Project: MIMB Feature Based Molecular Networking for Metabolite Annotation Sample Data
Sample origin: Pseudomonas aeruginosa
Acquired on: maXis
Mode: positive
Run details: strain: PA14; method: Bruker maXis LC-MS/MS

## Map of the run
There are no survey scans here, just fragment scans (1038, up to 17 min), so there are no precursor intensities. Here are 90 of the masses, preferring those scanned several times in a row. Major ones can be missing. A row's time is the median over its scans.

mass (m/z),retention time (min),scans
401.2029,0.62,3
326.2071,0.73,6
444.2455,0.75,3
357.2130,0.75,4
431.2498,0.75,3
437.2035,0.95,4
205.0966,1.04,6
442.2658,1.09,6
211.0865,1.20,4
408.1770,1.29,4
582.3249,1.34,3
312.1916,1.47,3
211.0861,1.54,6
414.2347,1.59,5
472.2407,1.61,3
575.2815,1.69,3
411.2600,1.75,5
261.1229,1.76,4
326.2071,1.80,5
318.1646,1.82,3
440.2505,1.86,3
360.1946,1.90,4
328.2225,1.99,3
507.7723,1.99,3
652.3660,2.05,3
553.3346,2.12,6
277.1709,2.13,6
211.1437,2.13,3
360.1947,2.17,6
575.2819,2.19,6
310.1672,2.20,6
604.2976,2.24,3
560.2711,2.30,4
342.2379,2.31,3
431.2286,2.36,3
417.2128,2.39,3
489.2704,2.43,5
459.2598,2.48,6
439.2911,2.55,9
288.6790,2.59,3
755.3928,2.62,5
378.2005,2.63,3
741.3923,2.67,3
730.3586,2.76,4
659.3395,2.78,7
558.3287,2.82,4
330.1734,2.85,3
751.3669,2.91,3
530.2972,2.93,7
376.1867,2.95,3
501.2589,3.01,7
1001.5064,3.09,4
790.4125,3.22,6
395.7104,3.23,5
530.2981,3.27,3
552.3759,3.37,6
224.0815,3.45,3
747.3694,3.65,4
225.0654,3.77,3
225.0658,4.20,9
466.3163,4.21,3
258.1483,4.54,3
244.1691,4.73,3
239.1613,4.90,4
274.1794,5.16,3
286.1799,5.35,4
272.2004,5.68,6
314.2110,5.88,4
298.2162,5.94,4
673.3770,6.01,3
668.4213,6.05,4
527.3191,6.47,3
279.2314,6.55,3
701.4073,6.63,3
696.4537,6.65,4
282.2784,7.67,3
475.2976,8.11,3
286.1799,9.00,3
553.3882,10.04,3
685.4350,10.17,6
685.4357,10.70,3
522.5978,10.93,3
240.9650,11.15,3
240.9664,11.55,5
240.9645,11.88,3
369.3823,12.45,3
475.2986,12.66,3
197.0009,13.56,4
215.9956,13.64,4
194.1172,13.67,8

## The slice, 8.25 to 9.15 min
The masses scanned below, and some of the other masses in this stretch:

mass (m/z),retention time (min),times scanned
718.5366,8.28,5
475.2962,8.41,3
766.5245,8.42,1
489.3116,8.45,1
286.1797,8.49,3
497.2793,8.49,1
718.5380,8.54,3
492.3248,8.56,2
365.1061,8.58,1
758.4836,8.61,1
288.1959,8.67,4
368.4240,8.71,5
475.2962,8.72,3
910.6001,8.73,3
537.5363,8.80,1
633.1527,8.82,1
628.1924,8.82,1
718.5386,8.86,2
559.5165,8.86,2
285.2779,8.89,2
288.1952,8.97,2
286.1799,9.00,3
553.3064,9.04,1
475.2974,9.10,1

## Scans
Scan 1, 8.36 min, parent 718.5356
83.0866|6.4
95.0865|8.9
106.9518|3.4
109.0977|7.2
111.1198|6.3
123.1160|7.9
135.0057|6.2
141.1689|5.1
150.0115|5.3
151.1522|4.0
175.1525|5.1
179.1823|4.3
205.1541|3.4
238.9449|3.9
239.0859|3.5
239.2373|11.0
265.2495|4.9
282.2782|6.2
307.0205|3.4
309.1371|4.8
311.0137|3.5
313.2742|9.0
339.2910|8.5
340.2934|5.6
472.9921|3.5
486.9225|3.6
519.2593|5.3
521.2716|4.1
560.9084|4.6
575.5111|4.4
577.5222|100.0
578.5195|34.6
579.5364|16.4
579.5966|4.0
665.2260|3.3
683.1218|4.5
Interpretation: phosphatidylethanolamine; PE 34:1; C39H76NO8P; [M+H]+.
Peaks:
  95.0865: C7H11+
  123.1160: C9H15+
  239.2373: C16H31O+
  282.2782: C18H36NO+
  313.2742: C19H37O3+
  339.2910: C21H39O3+
  577.5222: C37H69O4+ (C2H8NO4P lost)
  579.5364: C37H71O4+ (C2H6NO4P lost)

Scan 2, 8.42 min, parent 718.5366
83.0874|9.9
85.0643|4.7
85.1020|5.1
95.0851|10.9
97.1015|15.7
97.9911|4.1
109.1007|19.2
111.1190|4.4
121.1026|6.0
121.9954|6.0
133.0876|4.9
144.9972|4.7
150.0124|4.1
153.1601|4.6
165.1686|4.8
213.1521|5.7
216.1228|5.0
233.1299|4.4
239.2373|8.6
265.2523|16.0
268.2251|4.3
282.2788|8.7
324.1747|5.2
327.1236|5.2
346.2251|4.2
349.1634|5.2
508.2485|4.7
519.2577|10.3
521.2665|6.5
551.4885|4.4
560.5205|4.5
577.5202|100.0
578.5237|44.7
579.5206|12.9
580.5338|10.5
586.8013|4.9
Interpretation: Lipid: PE 34:1 (C39H76NO8P, [M+H]+).
Peaks:
  85.0643: C5H9O+
  85.1020: C6H13+
  95.0851: C7H11+
  97.1015: C7H13+
  109.1007: C8H13+
  216.1228: C10H18NO4+
  233.1299: C11H22O3P+
  239.2373: C16H31O+
  265.2523: C18H33O+
  282.2788: C18H36NO+
  577.5202: C37H69O4+ (C2H8NO4P lost)

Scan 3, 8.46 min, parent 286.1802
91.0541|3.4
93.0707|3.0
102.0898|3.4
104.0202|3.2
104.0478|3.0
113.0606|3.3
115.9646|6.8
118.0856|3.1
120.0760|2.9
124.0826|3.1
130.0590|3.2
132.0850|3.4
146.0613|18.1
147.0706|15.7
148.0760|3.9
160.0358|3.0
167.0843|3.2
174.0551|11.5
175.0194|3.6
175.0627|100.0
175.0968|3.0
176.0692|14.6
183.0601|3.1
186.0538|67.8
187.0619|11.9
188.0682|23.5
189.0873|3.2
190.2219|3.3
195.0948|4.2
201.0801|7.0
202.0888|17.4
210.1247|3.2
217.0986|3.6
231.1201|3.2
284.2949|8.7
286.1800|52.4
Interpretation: Ion C18H24NO2+, likely [M+H]+ of C18H23NO2; structure open. A better scan would help confirm this.
Structure candidates for C18H23NO2 [M+H]+, most likely first:
  1-hydroxy-2-(non-1-en-1-yl)quinolin-4-one, CCCCCCCC=Cc1cc(=O)c2ccccc2n1O, p=0.20
  CCCCCCCC=Cc1[nH]c2ccccc2c(=O)c1O (in silico), p=0.07
  not listed, p=0.73
Peaks:
  174.0551: C10H8NO2+ (C8H16 lost)
  175.0627: C10H9NO2+•
  186.0538: C11H8NO2+ (C7H16 lost)
  187.0619: C11H9NO2+•
  286.1800: C18H24NO2+ precursor

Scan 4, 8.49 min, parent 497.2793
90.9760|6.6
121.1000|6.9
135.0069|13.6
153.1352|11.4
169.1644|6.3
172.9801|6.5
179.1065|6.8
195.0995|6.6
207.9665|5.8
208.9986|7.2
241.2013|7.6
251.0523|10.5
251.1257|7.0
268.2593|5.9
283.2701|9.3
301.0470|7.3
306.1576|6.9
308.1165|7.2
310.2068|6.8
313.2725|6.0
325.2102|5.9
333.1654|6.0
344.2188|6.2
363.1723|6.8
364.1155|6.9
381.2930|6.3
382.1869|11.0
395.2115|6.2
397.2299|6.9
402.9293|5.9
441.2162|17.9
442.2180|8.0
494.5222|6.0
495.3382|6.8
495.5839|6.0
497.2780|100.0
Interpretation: Ion formula probably C28H43NaO4P+. This ion alone may not settle the call.

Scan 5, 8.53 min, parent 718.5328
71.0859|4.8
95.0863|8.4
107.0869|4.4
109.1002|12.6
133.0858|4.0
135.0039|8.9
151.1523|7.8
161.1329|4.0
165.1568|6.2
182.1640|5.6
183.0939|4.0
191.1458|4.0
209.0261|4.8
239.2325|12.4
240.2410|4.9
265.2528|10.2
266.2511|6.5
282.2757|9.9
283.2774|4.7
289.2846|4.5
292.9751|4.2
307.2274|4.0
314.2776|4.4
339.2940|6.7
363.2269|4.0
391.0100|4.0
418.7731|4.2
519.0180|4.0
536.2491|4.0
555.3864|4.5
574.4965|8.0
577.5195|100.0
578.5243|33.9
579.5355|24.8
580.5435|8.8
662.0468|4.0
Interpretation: PE 34:1, C39H76NO8P, [M+H]+; phosphatidylethanolamine by its class-specific fragments. Sum composition; the individual chains are not resolved.
Peaks:
  71.0859: C5H11+
  95.0863: C7H11+
  265.2528: C18H33O+
  307.2274: C19H31O3+
  574.4965: C33H69NO4P+ (C6H8O4 lost)
  577.5195: C37H69O4+ (C2H8NO4P lost)
  579.5355: C37H71O4+ (C2H6NO4P lost)

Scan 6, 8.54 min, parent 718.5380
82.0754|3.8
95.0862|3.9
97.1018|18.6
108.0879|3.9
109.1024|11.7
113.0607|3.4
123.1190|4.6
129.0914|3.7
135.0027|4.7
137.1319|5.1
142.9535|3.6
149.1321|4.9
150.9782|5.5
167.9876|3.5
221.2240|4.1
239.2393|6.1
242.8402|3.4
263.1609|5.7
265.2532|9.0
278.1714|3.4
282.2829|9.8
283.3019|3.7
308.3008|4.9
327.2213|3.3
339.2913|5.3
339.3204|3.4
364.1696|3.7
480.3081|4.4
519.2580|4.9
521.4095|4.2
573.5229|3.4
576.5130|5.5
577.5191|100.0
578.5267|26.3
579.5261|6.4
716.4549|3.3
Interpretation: phosphatidylethanolamine; PE 34:1; C39H76NO8P; [M+H]+.
Peaks:
  97.1018: C7H13+
  137.1319: C10H17+
  149.1321: C11H17+
  150.9782: C3H4O5P+
  265.2532: C18H33O+
  480.3081: C23H47NO7P+
  576.5130: C33H71NO4P+ (C6H6O4 lost)
  577.5191: C37H69O4+ (C2H8NO4P lost)
  578.5267: C33H73NO4P+ (C6H4O4 lost)

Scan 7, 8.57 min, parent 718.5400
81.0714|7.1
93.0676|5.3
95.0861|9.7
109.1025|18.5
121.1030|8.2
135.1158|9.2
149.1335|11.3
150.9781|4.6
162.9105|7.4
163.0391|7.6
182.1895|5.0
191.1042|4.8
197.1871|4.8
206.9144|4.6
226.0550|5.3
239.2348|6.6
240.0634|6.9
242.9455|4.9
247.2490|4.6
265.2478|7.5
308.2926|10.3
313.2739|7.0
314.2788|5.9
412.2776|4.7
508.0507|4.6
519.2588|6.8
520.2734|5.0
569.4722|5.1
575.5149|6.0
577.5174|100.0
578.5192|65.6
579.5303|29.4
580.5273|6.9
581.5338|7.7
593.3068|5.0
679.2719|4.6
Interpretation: Fragments are those of a phosphatidylethanolamine. Mass fits PE 34:1, C39H76NO8P, as [M+H]+. Sum composition; the individual chains are not resolved.
Peaks:
  95.0861: C7H11+
  149.1335: C11H17+
  150.9781: C3H4O5P+
  163.0391: C9H7O3+
  182.1895: C12H24N+
  240.0634: C7H15NO6P+
  313.2739: C19H37O3+
  575.5149: C34H72O4P+ (C5H5NO4 lost)
  577.5174: C37H69O4+ (C2H8NO4P lost)
  580.5273: C36H70NO4+ (C3H7O4P lost)

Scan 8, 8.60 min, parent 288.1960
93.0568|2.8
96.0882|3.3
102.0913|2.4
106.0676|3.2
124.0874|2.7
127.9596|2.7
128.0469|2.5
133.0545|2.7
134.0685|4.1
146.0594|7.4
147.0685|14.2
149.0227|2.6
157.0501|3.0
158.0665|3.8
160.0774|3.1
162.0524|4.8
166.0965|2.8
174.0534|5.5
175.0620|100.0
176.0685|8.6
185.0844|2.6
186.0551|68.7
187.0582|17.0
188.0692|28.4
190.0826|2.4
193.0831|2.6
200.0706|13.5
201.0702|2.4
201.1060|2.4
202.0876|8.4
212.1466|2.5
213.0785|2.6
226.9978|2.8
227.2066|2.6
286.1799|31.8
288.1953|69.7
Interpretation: Composition C18H26NO2+; not identified further. A better scan would help confirm this.

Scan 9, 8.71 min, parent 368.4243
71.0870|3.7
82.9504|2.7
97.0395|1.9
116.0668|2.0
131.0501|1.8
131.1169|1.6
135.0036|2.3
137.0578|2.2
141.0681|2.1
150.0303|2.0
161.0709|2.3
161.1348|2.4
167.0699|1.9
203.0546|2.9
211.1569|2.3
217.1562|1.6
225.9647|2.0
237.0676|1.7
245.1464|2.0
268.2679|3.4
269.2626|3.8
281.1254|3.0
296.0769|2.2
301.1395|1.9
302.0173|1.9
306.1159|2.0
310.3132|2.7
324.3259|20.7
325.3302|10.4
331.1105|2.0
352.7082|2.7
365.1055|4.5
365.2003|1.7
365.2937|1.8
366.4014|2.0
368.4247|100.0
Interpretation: Ion formula probably C25H54N+.

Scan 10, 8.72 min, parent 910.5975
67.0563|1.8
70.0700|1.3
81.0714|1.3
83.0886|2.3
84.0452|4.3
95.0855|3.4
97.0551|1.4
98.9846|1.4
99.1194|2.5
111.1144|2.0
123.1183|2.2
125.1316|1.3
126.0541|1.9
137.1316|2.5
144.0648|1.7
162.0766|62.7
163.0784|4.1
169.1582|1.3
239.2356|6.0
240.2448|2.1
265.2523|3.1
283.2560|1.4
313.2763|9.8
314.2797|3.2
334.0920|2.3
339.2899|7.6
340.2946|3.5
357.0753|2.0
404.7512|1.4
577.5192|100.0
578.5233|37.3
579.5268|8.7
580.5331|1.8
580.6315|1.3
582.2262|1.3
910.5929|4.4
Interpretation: Ion formula probably C46H89NO14P+.
Peaks:
  84.0452: C4H6NO+
  162.0766: C6H12NO4+
  239.2356: C16H31O+
  339.2899: C21H39O3+
  577.5192: C37H69O4+
  910.5929: C46H89NO14P+ precursor

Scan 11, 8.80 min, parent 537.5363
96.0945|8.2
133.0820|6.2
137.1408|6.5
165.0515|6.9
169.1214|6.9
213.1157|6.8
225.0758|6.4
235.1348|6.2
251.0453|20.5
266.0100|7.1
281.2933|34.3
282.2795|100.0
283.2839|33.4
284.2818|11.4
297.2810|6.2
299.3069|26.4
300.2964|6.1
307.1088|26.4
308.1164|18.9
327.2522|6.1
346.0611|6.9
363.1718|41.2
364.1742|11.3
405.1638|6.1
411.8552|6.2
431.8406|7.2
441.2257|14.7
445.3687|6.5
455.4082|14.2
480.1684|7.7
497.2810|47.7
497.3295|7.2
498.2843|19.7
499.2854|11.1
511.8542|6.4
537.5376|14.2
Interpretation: Ion formula probably C34H69N2O2+. The call may need more than this one scan. Some main peaks are unassigned, so the spectrum may be mixed.

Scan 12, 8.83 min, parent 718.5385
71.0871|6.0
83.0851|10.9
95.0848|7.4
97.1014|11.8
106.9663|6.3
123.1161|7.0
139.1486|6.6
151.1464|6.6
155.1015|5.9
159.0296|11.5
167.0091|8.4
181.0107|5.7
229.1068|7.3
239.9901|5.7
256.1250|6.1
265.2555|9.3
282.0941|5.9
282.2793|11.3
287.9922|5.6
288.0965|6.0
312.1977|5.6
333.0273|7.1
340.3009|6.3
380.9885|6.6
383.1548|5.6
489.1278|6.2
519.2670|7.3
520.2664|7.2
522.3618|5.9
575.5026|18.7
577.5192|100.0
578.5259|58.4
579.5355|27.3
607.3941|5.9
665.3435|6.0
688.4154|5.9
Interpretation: Fragments are those of a phosphatidylethanolamine. Mass fits PE 34:1, C39H76NO8P, as [M+H]+. Only the total of carbons and double bonds is known.
Peaks:
  83.0851: C6H11+
  95.0848: C7H11+
  97.1014: C7H13+
  123.1161: C9H15+
  139.1486: C10H19+
  159.0296: C6H7O5+
  229.1068: C11H17O5+
  239.9901: C5H7NO8P+
  282.2793: C18H36NO+
  312.1977: C20H26NO2+
  340.3009: C24H38N+
  575.5026: C37H67O4+
  577.5192: C37H69O4+ (C2H8NO4P lost)
  578.5259: C33H73NO4P+ (C6H4O4 lost)
  579.5355: C37H71O4+ (C2H6NO4P lost)

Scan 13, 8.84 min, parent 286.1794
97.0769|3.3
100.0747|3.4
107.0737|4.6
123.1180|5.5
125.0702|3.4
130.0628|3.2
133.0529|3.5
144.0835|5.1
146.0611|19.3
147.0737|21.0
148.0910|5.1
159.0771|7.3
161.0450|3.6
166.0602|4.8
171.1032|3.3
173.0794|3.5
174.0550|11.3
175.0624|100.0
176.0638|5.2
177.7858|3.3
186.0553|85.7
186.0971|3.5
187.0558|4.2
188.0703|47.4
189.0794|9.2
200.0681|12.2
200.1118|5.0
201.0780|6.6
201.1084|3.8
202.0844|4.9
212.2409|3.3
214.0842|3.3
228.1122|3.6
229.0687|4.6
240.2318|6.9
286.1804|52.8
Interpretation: Ion C18H24NO2+, likely [M+H]+ of C18H23NO2; structure open.
Peaks:
  174.0550: C10H8NO2+ (C8H16 lost)
  175.0624: C10H9NO2+•
  186.0553: C11H8NO2+ (C7H16 lost)
  188.0703: C11H10NO2+ (C7H14 lost)
  286.1804: C18H24NO2+ precursor

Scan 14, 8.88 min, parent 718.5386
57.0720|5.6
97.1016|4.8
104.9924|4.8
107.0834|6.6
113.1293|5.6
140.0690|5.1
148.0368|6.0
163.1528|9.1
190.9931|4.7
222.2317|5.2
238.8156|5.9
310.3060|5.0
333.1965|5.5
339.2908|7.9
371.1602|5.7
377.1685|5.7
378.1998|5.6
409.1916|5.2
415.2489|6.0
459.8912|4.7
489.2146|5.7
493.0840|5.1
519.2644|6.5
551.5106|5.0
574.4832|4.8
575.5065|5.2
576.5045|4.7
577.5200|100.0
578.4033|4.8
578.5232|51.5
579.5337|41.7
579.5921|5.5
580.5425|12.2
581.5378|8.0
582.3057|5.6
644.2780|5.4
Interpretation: PE 34:1, C39H76NO8P, [M+H]+; phosphatidylethanolamine by its class-specific fragments. Only the total of carbons and double bonds is known.
Peaks:
  97.1016: C7H13+
  339.2908: C21H39O3+
  371.1602: C18H28O6P+
  574.4832: C36H64NO4+
  575.5065: C37H67O4+
  577.5200: C37H69O4+ (C2H8NO4P lost)
  579.5337: C37H71O4+ (C2H6NO4P lost)

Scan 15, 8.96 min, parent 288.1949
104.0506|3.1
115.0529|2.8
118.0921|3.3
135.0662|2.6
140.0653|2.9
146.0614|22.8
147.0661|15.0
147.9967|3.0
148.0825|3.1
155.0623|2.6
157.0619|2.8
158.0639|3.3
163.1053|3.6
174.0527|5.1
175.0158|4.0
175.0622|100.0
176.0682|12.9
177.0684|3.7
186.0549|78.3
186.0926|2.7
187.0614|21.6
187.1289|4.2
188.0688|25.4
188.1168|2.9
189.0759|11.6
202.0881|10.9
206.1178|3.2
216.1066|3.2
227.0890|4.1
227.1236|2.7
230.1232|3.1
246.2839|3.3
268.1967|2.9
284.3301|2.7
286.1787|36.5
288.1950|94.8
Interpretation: Ion formula probably C18H26NO2+. A better scan would help confirm this.

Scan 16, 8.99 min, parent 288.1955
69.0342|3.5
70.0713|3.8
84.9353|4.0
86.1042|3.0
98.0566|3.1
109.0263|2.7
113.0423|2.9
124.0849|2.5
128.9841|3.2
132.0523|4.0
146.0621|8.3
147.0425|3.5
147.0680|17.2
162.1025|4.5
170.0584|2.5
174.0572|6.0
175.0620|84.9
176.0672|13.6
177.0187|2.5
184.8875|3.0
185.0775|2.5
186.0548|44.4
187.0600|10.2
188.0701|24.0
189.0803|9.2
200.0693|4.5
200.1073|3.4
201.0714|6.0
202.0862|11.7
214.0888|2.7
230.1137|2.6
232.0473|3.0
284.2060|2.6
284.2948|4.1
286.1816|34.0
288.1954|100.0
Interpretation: Composition C18H26NO2+; not identified further.
Peaks:
  69.0342: C4H5O+
  147.0680: C9H9NO+•
  175.0620: C10H9NO2+•
  188.0701: C11H10NO2+ (C7H16 lost)
  200.1073: C13H14NO+ (C5H12O lost)
  202.0862: C12H12NO2+ (C6H14 lost)
  288.1954: C18H26NO2+ precursor

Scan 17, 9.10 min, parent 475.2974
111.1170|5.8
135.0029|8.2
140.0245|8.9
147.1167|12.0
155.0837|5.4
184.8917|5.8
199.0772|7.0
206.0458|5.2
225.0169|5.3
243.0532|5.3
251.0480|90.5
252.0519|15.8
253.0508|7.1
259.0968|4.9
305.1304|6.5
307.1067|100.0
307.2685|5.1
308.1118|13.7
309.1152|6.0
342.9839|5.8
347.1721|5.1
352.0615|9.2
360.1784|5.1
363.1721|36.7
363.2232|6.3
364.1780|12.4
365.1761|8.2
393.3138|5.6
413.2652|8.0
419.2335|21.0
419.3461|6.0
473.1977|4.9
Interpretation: Ion formula probably C28H44O4P+. A better scan would help confirm this.

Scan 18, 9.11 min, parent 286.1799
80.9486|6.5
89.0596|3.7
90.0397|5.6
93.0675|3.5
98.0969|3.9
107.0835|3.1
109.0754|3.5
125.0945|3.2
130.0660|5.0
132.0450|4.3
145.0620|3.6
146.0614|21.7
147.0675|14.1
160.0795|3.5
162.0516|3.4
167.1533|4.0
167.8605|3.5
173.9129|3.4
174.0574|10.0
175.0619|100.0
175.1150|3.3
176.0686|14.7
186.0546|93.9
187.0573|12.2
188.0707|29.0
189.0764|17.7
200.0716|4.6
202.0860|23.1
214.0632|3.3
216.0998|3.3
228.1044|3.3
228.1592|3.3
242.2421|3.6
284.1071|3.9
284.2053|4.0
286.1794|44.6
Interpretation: Ion C18H24NO2+, likely [M+H]+ of C18H23NO2; structure open.
Peaks:
  130.0660: C9H8N+ (C9H16O2 lost)
  132.0450: C8H6NO+ (C10H18O lost)
  147.0675: C9H9NO+•
  175.0619: C10H9NO2+•
  186.0546: C11H8NO2+ (C7H16 lost)
  188.0707: C11H10NO2+ (C7H14 lost)
  200.0716: C12H10NO2+ (C6H14 lost)
  202.0860: C12H12NO2+ (C6H12 lost)
  286.1794: C18H24NO2+ precursor

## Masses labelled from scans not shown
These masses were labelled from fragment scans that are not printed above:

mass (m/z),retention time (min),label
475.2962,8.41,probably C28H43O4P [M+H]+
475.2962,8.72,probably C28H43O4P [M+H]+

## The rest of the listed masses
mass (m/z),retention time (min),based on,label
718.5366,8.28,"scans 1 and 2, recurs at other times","PE 34:1, C39H76NO8P [M+H]+ (perhaps background, or a peak's tail)"
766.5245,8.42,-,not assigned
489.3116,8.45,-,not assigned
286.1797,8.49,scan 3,probably C18H23NO2 [M+H]+
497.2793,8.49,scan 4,tentatively C28H43NaO4P+
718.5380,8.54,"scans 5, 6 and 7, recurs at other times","PE 34:1, C39H76NO8P [M+H]+ (perhaps background, or a peak's tail)"
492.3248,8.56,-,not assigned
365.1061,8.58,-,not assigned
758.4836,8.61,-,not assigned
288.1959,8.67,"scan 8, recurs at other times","probably C18H26NO2+ (perhaps background, or a peak's tail)"
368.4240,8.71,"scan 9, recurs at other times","tentatively C25H54N+ (perhaps background, or a peak's tail)"
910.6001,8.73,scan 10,tentatively C46H89NO14P+
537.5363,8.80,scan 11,tentatively C34H69N2O2+ (the spectrum may be mixed)
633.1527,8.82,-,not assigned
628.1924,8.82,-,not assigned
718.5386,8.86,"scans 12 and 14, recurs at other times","PE 34:1, C39H76NO8P [M+H]+ (perhaps background, or a peak's tail)"
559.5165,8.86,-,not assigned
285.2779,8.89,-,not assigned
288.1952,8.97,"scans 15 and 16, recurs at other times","tentatively C18H26NO2+ (perhaps background, or a peak's tail)"
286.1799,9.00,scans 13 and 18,probably C18H23NO2 [M+H]+
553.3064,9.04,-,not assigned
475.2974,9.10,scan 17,tentatively C28H44O4P+